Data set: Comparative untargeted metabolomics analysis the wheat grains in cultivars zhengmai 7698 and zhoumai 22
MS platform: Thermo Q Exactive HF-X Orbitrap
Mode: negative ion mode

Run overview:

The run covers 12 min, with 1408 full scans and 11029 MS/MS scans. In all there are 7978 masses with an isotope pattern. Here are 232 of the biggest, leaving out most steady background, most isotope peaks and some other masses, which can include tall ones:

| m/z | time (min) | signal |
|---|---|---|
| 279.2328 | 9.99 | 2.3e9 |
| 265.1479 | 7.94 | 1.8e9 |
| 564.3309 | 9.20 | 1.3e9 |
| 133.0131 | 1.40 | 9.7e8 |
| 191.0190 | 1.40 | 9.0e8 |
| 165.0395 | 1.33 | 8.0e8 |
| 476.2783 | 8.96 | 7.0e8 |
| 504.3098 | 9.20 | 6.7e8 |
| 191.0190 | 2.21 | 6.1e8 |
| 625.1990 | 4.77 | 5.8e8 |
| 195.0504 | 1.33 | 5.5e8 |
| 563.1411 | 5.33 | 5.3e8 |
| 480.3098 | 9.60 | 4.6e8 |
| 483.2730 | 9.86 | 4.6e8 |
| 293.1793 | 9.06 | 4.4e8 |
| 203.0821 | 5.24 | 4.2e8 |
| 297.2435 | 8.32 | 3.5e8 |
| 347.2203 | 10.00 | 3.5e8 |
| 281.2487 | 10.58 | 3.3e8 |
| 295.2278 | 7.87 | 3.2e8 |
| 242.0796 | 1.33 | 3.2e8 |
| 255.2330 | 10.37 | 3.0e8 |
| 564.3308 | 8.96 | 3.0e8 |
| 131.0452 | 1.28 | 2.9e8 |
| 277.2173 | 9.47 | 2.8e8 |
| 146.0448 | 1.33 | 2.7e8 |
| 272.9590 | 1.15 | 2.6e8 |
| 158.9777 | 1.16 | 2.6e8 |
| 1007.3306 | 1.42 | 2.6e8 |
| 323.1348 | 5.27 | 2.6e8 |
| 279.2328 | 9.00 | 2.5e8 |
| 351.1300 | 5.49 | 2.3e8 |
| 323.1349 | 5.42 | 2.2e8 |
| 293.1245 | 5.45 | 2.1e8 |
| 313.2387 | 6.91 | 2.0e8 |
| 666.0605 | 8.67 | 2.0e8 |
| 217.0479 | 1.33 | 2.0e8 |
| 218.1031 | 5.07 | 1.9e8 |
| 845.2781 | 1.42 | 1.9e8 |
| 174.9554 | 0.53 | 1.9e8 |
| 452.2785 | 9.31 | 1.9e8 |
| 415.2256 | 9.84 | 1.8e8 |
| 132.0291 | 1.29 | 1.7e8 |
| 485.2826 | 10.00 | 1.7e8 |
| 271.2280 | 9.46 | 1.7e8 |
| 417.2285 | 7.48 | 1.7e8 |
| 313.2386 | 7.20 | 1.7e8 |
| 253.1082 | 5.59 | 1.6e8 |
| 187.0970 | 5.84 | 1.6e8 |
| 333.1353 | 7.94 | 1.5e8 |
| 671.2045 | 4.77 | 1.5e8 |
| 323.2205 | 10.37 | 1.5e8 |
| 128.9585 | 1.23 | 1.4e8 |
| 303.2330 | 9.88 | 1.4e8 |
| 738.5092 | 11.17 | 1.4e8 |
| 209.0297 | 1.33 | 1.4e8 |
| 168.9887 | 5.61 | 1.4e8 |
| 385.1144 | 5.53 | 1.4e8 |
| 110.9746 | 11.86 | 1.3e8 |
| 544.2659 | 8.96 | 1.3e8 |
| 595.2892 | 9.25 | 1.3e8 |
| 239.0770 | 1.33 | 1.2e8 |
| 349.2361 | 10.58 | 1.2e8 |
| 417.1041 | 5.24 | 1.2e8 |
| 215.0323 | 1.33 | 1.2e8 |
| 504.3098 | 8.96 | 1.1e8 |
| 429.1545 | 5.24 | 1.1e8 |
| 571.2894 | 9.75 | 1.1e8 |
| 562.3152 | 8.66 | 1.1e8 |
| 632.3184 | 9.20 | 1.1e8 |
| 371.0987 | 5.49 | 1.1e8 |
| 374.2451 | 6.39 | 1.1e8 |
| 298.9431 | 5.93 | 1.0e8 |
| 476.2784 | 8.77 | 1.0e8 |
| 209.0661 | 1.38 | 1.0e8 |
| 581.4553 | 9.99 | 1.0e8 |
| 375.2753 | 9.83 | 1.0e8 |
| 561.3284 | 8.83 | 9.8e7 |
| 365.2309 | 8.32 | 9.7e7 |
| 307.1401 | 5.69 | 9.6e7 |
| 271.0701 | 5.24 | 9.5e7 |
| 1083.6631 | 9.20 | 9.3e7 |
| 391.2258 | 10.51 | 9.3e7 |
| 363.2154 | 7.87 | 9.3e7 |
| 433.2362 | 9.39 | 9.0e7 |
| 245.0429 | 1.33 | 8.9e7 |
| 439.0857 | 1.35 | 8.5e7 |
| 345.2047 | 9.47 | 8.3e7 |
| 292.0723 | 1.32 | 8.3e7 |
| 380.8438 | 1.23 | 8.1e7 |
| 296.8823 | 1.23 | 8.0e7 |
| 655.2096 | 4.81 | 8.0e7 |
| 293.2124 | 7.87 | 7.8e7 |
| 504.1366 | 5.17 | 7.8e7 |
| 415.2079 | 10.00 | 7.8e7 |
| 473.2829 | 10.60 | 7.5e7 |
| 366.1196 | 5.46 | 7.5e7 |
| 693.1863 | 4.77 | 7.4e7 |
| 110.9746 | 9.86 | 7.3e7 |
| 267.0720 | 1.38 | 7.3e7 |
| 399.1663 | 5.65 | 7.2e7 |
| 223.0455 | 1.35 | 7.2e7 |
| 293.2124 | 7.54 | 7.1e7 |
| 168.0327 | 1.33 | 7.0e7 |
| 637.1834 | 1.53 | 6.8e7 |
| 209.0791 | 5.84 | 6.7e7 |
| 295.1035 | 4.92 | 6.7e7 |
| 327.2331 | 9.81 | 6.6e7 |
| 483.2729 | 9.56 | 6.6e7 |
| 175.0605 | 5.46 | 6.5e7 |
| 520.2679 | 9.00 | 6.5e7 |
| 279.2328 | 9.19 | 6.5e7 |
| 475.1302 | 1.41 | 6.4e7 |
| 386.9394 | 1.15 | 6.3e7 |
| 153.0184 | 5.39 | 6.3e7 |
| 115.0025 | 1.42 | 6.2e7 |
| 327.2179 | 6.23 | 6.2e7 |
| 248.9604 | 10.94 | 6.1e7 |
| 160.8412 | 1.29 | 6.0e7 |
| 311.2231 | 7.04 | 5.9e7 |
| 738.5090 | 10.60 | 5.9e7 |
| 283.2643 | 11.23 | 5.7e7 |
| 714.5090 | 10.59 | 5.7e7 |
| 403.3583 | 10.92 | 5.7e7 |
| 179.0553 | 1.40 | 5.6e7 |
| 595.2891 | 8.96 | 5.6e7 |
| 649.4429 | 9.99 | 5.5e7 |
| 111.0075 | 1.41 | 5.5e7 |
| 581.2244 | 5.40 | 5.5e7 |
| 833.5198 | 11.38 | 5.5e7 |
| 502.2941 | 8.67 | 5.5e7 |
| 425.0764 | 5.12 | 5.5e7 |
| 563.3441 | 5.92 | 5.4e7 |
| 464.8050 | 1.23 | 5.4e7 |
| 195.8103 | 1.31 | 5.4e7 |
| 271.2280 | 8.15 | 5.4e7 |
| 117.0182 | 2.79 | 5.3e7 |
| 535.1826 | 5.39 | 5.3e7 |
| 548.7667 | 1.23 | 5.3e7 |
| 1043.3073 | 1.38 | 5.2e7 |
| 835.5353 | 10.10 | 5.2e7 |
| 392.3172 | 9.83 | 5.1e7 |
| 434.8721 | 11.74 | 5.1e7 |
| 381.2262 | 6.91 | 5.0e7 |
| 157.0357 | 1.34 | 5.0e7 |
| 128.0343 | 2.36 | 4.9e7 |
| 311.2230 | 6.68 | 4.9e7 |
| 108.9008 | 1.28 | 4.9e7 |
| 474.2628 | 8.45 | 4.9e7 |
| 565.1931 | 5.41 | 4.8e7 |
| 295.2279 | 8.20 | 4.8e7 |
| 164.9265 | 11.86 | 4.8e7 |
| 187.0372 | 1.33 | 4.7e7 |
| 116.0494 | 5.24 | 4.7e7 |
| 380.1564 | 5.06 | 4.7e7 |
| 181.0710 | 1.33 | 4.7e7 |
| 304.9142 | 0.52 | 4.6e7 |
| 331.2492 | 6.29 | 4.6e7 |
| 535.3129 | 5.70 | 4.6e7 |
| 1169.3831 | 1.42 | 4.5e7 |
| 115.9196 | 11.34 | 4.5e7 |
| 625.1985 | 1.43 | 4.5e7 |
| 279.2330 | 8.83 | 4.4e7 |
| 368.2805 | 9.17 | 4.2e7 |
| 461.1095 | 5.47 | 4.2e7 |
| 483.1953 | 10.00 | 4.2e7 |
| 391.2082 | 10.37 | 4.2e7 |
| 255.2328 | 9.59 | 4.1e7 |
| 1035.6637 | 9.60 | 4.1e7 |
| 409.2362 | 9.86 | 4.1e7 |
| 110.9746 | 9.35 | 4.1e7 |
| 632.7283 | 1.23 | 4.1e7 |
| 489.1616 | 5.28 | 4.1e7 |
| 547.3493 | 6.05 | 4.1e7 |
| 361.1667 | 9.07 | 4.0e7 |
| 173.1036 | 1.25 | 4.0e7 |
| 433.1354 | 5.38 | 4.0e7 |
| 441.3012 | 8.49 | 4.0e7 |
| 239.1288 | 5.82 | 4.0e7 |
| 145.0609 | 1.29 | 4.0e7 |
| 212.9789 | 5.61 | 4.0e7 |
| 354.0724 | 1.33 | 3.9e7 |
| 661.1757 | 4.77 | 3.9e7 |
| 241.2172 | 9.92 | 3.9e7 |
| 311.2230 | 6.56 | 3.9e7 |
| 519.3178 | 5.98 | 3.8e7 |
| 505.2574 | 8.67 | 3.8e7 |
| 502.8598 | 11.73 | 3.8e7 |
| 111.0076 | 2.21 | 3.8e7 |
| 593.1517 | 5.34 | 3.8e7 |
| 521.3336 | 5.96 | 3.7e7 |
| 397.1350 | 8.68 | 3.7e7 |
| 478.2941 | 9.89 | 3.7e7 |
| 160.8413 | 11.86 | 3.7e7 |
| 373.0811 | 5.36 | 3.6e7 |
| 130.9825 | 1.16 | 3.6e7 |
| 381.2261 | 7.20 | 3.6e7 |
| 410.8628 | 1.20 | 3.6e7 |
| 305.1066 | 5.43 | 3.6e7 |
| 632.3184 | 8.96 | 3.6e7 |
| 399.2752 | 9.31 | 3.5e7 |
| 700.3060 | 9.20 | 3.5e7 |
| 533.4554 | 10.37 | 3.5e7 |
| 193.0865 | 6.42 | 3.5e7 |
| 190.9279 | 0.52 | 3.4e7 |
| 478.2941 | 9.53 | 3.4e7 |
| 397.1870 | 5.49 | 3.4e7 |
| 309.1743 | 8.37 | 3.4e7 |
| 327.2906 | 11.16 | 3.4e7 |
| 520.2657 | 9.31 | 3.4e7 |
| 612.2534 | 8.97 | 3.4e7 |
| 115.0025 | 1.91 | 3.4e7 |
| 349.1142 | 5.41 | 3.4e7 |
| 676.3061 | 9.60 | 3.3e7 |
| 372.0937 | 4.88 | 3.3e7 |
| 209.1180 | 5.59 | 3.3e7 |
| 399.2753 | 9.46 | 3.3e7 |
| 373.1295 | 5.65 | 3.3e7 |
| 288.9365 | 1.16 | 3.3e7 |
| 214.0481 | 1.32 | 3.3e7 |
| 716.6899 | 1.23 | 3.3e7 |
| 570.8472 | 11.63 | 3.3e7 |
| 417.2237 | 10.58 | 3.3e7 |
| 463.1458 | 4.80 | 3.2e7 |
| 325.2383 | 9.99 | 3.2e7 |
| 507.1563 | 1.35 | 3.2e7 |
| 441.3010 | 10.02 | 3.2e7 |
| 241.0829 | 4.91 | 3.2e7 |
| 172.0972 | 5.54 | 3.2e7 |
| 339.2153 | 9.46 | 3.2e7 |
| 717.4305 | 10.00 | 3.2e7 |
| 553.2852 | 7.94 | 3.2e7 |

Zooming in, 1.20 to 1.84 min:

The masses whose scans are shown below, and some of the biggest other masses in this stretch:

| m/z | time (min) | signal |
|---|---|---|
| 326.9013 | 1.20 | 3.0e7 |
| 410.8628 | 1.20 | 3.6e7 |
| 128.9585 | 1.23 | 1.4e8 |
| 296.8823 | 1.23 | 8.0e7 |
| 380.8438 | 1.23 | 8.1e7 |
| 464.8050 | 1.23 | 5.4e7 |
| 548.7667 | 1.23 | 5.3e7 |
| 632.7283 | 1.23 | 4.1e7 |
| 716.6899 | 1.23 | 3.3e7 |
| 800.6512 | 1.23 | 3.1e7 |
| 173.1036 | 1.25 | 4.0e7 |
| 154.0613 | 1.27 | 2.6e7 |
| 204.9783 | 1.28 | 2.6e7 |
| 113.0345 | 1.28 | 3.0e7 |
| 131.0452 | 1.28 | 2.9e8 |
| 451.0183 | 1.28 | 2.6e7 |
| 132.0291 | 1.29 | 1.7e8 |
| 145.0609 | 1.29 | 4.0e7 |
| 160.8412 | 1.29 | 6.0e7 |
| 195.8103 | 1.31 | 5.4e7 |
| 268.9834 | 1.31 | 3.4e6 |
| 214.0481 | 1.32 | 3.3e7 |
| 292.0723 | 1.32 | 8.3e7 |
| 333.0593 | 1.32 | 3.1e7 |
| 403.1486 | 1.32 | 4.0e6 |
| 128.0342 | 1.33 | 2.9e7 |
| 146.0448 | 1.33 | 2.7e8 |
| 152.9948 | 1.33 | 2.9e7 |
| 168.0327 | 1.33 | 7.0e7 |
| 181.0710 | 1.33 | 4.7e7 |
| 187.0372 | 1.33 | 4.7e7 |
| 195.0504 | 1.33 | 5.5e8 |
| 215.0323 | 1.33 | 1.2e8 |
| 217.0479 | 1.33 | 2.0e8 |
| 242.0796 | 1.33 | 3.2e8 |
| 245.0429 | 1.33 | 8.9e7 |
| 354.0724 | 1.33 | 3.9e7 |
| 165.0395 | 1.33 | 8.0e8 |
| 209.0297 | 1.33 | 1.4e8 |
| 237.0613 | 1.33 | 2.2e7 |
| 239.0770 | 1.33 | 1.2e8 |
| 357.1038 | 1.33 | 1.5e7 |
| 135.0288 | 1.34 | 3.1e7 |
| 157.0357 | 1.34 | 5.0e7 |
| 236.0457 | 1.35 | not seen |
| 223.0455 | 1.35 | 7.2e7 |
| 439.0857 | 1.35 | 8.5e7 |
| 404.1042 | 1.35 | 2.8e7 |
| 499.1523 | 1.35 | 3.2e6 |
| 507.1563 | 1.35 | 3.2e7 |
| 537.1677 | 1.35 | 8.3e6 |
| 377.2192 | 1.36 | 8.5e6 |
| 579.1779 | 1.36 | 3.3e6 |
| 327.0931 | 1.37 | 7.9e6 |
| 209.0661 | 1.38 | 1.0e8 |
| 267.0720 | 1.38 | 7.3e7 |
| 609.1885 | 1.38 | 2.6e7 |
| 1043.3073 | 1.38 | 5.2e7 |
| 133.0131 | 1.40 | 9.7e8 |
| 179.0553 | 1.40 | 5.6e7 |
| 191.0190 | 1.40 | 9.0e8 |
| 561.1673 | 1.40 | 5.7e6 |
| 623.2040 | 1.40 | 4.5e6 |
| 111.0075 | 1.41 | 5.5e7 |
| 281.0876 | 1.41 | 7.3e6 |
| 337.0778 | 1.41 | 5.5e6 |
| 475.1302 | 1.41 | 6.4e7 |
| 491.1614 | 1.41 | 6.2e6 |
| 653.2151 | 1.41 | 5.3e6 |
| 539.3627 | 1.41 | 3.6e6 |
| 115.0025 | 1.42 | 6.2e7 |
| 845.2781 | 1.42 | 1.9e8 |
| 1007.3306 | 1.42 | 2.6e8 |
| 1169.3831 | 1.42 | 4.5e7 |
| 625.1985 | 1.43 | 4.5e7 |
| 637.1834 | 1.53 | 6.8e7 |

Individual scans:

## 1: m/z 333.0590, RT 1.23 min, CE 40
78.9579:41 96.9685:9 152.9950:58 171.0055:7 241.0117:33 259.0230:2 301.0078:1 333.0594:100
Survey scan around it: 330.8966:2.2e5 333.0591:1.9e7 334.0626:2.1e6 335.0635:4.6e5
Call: Neutral losses: C6H10O5 to 171.0055, C6H12O6 to 152.9950.

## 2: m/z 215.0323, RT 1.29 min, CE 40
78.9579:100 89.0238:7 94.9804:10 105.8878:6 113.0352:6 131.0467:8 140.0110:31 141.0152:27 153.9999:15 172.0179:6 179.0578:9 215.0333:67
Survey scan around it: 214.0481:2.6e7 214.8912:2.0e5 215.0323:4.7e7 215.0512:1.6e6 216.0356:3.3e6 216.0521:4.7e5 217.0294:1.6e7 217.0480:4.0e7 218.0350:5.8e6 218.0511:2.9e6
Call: No confident match or formula.

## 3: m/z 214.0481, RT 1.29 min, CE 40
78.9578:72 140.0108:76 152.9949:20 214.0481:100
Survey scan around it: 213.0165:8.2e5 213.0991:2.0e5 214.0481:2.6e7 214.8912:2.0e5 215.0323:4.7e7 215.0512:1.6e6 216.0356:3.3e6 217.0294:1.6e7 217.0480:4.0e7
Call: Composition C5H13NO6P-; not identified further. (p = 1.00). Class: Glycerophospholipids.
Annotated peaks: 78.9578 O3P-; 140.0108 C2H7NO4P- loss of C3H6O2; 152.9949 C3H6O5P- loss of C2H7NO; 214.0481 C5H13NO6P- (precursor)

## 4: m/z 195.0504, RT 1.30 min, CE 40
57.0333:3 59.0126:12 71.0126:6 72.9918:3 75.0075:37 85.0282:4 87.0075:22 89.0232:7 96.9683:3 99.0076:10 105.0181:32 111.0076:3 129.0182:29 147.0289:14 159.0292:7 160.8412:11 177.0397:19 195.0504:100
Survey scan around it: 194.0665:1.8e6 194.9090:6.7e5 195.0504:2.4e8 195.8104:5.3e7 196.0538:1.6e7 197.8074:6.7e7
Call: Likely Gluconic acid, O=C(O)C(O)C(O)C(O)C(O)CO or a close isomer (C6H12O7, [M-H]-). (p = 0.87). Class: Organooxygen compounds.
Annotated peaks: 57.0333 C3H5O-; 59.0126 C2H3O2-; 71.0126 C3H3O2-; 72.9918 C2HO3-; 75.0075 C2H3O3-; 85.0282 C4H5O2-; 87.0075 C3H3O3-; 89.0232 C3H5O3-; 99.0076 C4H3O3-; 105.0181 C3H5O4- loss of C3H6O3; 111.0076 C5H3O3-; 129.0182 C5H5O4-; 147.0289 C5H7O5- loss of CH4O2; 159.0292 C6H7O5- loss of 2 H2O; 177.0397 C6H9O6- loss of H2O; 195.0504 C6H11O7- (precursor)

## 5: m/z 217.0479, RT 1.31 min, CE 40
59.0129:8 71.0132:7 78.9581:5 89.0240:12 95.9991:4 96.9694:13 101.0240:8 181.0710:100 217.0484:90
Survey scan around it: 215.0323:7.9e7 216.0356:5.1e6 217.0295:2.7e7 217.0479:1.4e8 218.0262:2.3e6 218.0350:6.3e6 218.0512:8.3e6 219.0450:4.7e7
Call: [M+Cl]- of C6H14O6. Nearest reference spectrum Mannitol, OCC(O)C(O)C(O)C(O)CO; the fit is partial, so an isomer is as likely.
Annotated peaks: 59.0129 C2H3O2-; 71.0132 C3H3O2-; 89.0240 C3H5O3-; 101.0240 C4H5O3-; 181.0710 C6H13O6- loss of HCl; 217.0484 C6H14ClO6- (precursor)

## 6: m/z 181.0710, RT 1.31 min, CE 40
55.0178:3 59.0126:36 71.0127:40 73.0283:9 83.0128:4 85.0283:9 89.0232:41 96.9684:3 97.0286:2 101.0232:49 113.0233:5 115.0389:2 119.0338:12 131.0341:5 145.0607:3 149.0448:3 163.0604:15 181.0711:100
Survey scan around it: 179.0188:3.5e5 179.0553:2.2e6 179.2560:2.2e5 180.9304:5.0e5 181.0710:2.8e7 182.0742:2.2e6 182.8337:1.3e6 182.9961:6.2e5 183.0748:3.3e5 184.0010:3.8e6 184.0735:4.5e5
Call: Appears at about the same time as scan 5, and together they fit one molecule, C6H14O6, as [M+Cl]- there and [M-H]- here. Mannitol, OCC(O)C(O)C(O)C(O)CO or a close isomer (C6H14O6, [M-H]-). (p = 0.92). Class: Organooxygen compounds.
Annotated peaks: 55.0178 C3H3O-; 59.0126 C2H3O2-; 71.0127 C3H3O2-; 73.0283 C3H5O2-; 83.0128 C4H3O2-; 85.0283 C4H5O2-; 89.0232 C3H5O3- loss of C3H8O3; 97.0286 C5H5O2-; 101.0232 C4H5O3-; 113.0233 C5H5O3-; 115.0389 C5H7O3-; 119.0338 C4H7O4- loss of C2H6O2; 131.0341 C5H7O4-; 149.0448 C5H9O5- loss of CH4O; 163.0604 C6H11O5- loss of H2O; 181.0711 C6H13O6- (precursor)

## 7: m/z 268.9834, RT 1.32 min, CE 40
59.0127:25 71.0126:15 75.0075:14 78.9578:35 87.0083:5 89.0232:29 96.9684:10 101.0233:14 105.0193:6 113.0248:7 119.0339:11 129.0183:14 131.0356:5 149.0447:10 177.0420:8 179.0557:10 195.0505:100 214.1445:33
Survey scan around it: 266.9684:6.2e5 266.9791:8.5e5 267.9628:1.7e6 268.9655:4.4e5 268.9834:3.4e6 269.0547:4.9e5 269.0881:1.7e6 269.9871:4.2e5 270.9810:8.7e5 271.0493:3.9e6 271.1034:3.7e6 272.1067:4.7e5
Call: Unknown.

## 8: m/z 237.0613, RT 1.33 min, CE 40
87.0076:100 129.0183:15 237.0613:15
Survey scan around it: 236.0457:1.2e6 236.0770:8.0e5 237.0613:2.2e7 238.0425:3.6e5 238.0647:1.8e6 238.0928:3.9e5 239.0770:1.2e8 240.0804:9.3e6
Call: [M-H]- of C8H14O8; best candidate, uncertain: O=C(O)C(=O)CC(O)C(O)C(O)C(O)CO. (p = 0.52).
Annotated peaks: 87.0076 C3H3O3-; 129.0183 C5H5O4-; 237.0613 C8H13O8- (precursor)
Candidates for C8H14O8 [M-H]-, with the chance of each: O=C(O)C(=O)CC(O)C(O)C(O)C(O)CO 0.52; 3-Deoxy-manno-oct-2-ulosonic acid, O=C(O)C1(O)CC(O)C(O)C(C(O)CO)O1 0.26; none of these 0.22

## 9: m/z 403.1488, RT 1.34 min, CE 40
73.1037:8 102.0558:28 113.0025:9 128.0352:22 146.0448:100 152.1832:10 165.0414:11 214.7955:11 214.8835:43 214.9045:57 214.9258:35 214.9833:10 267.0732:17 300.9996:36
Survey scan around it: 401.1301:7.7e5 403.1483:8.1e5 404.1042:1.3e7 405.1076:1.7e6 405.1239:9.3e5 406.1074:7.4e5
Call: No confident match or formula.

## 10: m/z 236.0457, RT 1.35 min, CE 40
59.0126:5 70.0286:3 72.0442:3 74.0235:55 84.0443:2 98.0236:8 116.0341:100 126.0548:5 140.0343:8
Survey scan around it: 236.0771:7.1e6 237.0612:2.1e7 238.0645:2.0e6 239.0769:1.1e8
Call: No annotation.

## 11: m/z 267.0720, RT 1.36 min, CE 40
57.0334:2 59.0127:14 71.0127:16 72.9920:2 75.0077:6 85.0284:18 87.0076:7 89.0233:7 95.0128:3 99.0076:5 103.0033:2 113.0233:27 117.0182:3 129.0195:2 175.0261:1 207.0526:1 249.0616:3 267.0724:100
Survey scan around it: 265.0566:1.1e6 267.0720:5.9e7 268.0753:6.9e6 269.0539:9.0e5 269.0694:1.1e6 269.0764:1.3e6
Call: Neutral losses: C6H12O6 to 87.0076.

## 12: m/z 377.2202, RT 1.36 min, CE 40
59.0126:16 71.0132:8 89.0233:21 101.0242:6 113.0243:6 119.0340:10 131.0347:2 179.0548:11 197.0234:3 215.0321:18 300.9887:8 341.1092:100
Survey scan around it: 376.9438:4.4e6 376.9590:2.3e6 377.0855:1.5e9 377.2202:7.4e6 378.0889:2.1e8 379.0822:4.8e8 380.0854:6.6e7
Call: No annotation. The spectrum may be mixed.

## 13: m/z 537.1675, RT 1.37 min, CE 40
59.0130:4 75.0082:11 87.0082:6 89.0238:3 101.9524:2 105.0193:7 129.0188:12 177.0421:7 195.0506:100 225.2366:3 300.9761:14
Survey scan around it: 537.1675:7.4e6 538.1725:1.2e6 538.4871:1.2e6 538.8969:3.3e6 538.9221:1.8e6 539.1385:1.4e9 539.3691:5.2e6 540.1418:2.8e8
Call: Unknown.

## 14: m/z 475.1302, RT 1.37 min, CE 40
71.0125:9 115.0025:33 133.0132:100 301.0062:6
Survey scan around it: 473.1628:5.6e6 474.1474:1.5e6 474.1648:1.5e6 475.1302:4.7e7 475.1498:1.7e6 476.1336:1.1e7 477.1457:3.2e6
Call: Tentative composition C16H27O16-. (p = 0.51).
Annotated peaks: 71.0125 C3H3O2-; 115.0025 C4H3O4-; 133.0132 C4H5O5-

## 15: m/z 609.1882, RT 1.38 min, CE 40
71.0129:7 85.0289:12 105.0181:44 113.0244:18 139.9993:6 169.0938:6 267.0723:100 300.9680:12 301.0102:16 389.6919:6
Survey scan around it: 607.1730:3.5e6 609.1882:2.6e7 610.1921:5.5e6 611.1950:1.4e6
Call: Tentative composition C21H37O20-. Another ion of the same compound would help confirm this.

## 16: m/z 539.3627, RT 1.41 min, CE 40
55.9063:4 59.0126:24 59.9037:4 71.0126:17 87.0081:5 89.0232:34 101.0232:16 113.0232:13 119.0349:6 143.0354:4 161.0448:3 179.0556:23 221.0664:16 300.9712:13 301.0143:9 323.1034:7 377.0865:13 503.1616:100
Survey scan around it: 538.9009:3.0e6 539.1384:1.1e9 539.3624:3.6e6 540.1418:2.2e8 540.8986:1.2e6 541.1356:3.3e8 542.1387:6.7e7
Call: No confident match or formula. The spectrum may be mixed.

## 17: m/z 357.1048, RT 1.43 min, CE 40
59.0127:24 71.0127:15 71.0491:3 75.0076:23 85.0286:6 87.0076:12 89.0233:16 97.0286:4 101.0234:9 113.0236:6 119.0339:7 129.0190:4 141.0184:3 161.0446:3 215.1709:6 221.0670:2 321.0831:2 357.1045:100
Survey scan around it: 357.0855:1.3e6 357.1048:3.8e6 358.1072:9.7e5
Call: No annotation.

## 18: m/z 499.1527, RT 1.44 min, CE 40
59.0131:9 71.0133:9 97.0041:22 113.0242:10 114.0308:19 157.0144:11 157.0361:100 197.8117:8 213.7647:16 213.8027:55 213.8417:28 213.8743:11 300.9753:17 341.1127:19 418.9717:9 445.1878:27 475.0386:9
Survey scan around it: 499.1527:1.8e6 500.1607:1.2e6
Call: Not annotated.

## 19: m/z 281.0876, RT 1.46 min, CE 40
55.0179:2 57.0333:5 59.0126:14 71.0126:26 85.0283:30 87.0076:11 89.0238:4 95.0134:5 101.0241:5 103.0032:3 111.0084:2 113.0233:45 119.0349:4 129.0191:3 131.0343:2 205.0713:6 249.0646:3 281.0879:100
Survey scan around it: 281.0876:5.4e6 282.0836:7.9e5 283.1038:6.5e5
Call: Neutral losses: C6H12O6 to 101.0241.

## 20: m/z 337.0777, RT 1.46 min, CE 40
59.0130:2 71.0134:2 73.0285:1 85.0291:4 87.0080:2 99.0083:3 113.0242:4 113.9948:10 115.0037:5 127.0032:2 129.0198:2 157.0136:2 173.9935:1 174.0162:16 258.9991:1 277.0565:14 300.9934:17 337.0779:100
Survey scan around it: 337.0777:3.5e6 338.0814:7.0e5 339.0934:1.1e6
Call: Neutral losses: C6H12O6 to 157.0136.

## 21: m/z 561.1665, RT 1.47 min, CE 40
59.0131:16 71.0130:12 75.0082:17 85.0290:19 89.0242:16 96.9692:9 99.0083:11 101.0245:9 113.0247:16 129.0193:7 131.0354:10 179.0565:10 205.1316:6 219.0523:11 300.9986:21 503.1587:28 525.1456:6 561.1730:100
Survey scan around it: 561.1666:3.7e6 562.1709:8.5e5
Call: No confident match or formula.

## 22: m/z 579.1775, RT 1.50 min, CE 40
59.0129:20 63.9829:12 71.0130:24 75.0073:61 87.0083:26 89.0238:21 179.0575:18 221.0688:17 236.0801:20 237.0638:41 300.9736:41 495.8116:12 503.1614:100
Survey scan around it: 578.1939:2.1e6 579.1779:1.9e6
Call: Tentative composition C20H35O19-. Another ion of the same compound would help confirm this.

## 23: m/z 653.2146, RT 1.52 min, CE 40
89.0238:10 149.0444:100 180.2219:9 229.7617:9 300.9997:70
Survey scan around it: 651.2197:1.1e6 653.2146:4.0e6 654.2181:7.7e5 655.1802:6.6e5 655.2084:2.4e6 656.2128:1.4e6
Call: Tentative composition C23H41O21-. Another ion of the same compound would help confirm this. (p = 0.66).
Annotated peaks: 89.0238 C3H5O3-; 149.0444 C5H9O5-

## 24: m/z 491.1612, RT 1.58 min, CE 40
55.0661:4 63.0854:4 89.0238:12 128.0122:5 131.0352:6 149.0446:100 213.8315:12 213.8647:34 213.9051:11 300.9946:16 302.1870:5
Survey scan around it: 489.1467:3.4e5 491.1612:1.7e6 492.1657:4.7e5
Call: Tentative composition C17H31O16-. A better scan would help confirm this. (p = 0.77).
Annotated peaks: 89.0238 C3H5O3-; 149.0446 C5H9O5-

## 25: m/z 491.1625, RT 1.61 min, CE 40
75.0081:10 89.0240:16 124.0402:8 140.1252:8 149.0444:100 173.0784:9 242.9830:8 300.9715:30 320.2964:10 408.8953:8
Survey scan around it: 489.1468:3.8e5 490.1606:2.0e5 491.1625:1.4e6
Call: Tentative composition C17H31O16-. A better scan would help confirm this. (p = 0.77).
Annotated peaks: 75.0081 C2H3O3-; 89.0240 C3H5O3-; 149.0444 C5H9O5-

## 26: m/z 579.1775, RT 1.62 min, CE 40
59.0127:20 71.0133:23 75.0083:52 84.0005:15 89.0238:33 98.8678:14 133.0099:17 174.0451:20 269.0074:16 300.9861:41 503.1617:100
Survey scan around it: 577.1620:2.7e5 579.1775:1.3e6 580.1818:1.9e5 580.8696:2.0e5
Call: Tentative composition C20H35O19-. A better scan would help confirm this.

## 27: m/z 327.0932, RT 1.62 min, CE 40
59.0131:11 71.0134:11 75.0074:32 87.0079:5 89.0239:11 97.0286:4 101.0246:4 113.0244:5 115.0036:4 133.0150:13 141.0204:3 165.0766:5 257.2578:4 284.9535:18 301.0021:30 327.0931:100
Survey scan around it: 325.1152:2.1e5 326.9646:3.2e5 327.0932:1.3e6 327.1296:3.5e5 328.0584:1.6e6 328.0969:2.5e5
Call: Unassigned.

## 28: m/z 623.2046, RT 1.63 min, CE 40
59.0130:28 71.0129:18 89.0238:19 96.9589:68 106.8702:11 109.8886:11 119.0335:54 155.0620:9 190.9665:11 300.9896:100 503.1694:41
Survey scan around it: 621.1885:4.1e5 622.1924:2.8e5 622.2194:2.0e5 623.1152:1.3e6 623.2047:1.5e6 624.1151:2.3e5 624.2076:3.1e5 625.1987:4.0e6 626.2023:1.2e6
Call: Not annotated.

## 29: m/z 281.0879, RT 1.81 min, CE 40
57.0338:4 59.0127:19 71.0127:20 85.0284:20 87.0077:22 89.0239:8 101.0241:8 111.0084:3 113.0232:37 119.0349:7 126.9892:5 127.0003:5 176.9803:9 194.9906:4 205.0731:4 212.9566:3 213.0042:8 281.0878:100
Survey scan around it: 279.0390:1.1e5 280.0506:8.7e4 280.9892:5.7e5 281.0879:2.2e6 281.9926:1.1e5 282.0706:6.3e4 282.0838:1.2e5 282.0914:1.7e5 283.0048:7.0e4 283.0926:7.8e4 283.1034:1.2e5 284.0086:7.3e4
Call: Neutral losses: C6H10O5 to 119.0349, C6H12O6 to 101.0241.

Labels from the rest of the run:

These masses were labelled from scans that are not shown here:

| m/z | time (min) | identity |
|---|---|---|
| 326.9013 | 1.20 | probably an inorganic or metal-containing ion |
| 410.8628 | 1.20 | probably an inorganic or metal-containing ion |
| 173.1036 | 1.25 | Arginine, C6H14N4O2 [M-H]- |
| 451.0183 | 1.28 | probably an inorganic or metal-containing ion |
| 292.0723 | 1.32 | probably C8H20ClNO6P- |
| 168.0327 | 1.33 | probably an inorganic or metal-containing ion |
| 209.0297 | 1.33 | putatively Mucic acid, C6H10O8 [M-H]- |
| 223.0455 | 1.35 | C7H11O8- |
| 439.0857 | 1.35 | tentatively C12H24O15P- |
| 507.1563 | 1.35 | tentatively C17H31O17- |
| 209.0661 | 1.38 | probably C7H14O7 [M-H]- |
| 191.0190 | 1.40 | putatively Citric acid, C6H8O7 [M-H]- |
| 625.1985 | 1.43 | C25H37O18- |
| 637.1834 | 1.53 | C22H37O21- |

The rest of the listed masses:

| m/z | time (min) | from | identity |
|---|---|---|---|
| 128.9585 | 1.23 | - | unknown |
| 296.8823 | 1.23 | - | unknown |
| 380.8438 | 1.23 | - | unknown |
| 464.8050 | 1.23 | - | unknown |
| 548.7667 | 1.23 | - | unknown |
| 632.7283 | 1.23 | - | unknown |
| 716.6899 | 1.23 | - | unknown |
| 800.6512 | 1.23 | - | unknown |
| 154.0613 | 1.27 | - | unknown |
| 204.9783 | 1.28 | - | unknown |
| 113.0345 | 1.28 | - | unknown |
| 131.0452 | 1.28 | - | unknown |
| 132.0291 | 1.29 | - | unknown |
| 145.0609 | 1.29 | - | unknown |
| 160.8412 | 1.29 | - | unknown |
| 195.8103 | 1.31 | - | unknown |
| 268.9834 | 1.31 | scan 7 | unknown |
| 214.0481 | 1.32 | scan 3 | C5H13NO6P- |
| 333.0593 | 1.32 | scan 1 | unknown |
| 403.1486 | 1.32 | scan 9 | unknown |
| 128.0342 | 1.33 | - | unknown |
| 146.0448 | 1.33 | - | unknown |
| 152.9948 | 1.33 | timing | probably an in-source fragment of the molecule that gives 214.0481 (C5H13NO6P-) |
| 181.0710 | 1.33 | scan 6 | Mannitol or an isomer, C6H14O6 [M-H]- |
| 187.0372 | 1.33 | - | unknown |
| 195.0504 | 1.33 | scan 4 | likely Gluconic acid or an isomer, C6H12O7 [M-H]- |
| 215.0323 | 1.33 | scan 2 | unknown |
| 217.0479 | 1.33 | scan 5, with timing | probably [M+Cl]- of the molecule that gives 181.0710 (Mannitol or an isomer) |
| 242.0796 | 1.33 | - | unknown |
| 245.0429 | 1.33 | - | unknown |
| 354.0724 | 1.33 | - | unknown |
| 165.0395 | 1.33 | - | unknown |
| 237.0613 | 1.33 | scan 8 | tentatively O=C(O)C(=O)CC(O)C(O)C(O)C(O)CO, C8H14O8 [M-H]- |
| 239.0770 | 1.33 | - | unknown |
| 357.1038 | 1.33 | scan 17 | unknown |
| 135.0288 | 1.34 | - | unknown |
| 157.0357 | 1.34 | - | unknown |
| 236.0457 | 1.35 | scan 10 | unknown |
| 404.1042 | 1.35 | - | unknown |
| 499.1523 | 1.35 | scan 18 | unknown |
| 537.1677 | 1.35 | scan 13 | unknown |
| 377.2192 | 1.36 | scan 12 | unknown |
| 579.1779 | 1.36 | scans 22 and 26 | tentatively C20H35O19- |
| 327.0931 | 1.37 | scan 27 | unknown |
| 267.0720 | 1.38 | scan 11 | unknown |
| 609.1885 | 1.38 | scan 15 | tentatively C21H37O20- |
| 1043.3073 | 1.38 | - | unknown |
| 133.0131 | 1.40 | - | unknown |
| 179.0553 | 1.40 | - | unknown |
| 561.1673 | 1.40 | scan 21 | unknown |
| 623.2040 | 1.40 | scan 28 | unknown |
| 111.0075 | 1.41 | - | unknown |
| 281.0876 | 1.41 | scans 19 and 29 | unknown |
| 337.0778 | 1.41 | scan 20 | unknown |
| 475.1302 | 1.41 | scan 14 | tentatively C16H27O16- |
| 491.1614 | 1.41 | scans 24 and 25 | tentatively C17H31O16- |
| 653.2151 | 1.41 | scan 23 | tentatively C23H41O21- |
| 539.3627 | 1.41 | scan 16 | unknown |
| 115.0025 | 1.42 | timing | probably an in-source fragment of the molecule that gives 475.1302 (tentatively C16H27O16-) |
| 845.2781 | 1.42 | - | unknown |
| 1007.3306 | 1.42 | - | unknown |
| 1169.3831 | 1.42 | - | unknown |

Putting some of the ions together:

- At 1.33 min, 2 masses probably come from one molecule, Mannitol or an isomer (C6H14O6): 181.0710 [M-H]- and 217.0479 [M+Cl]-.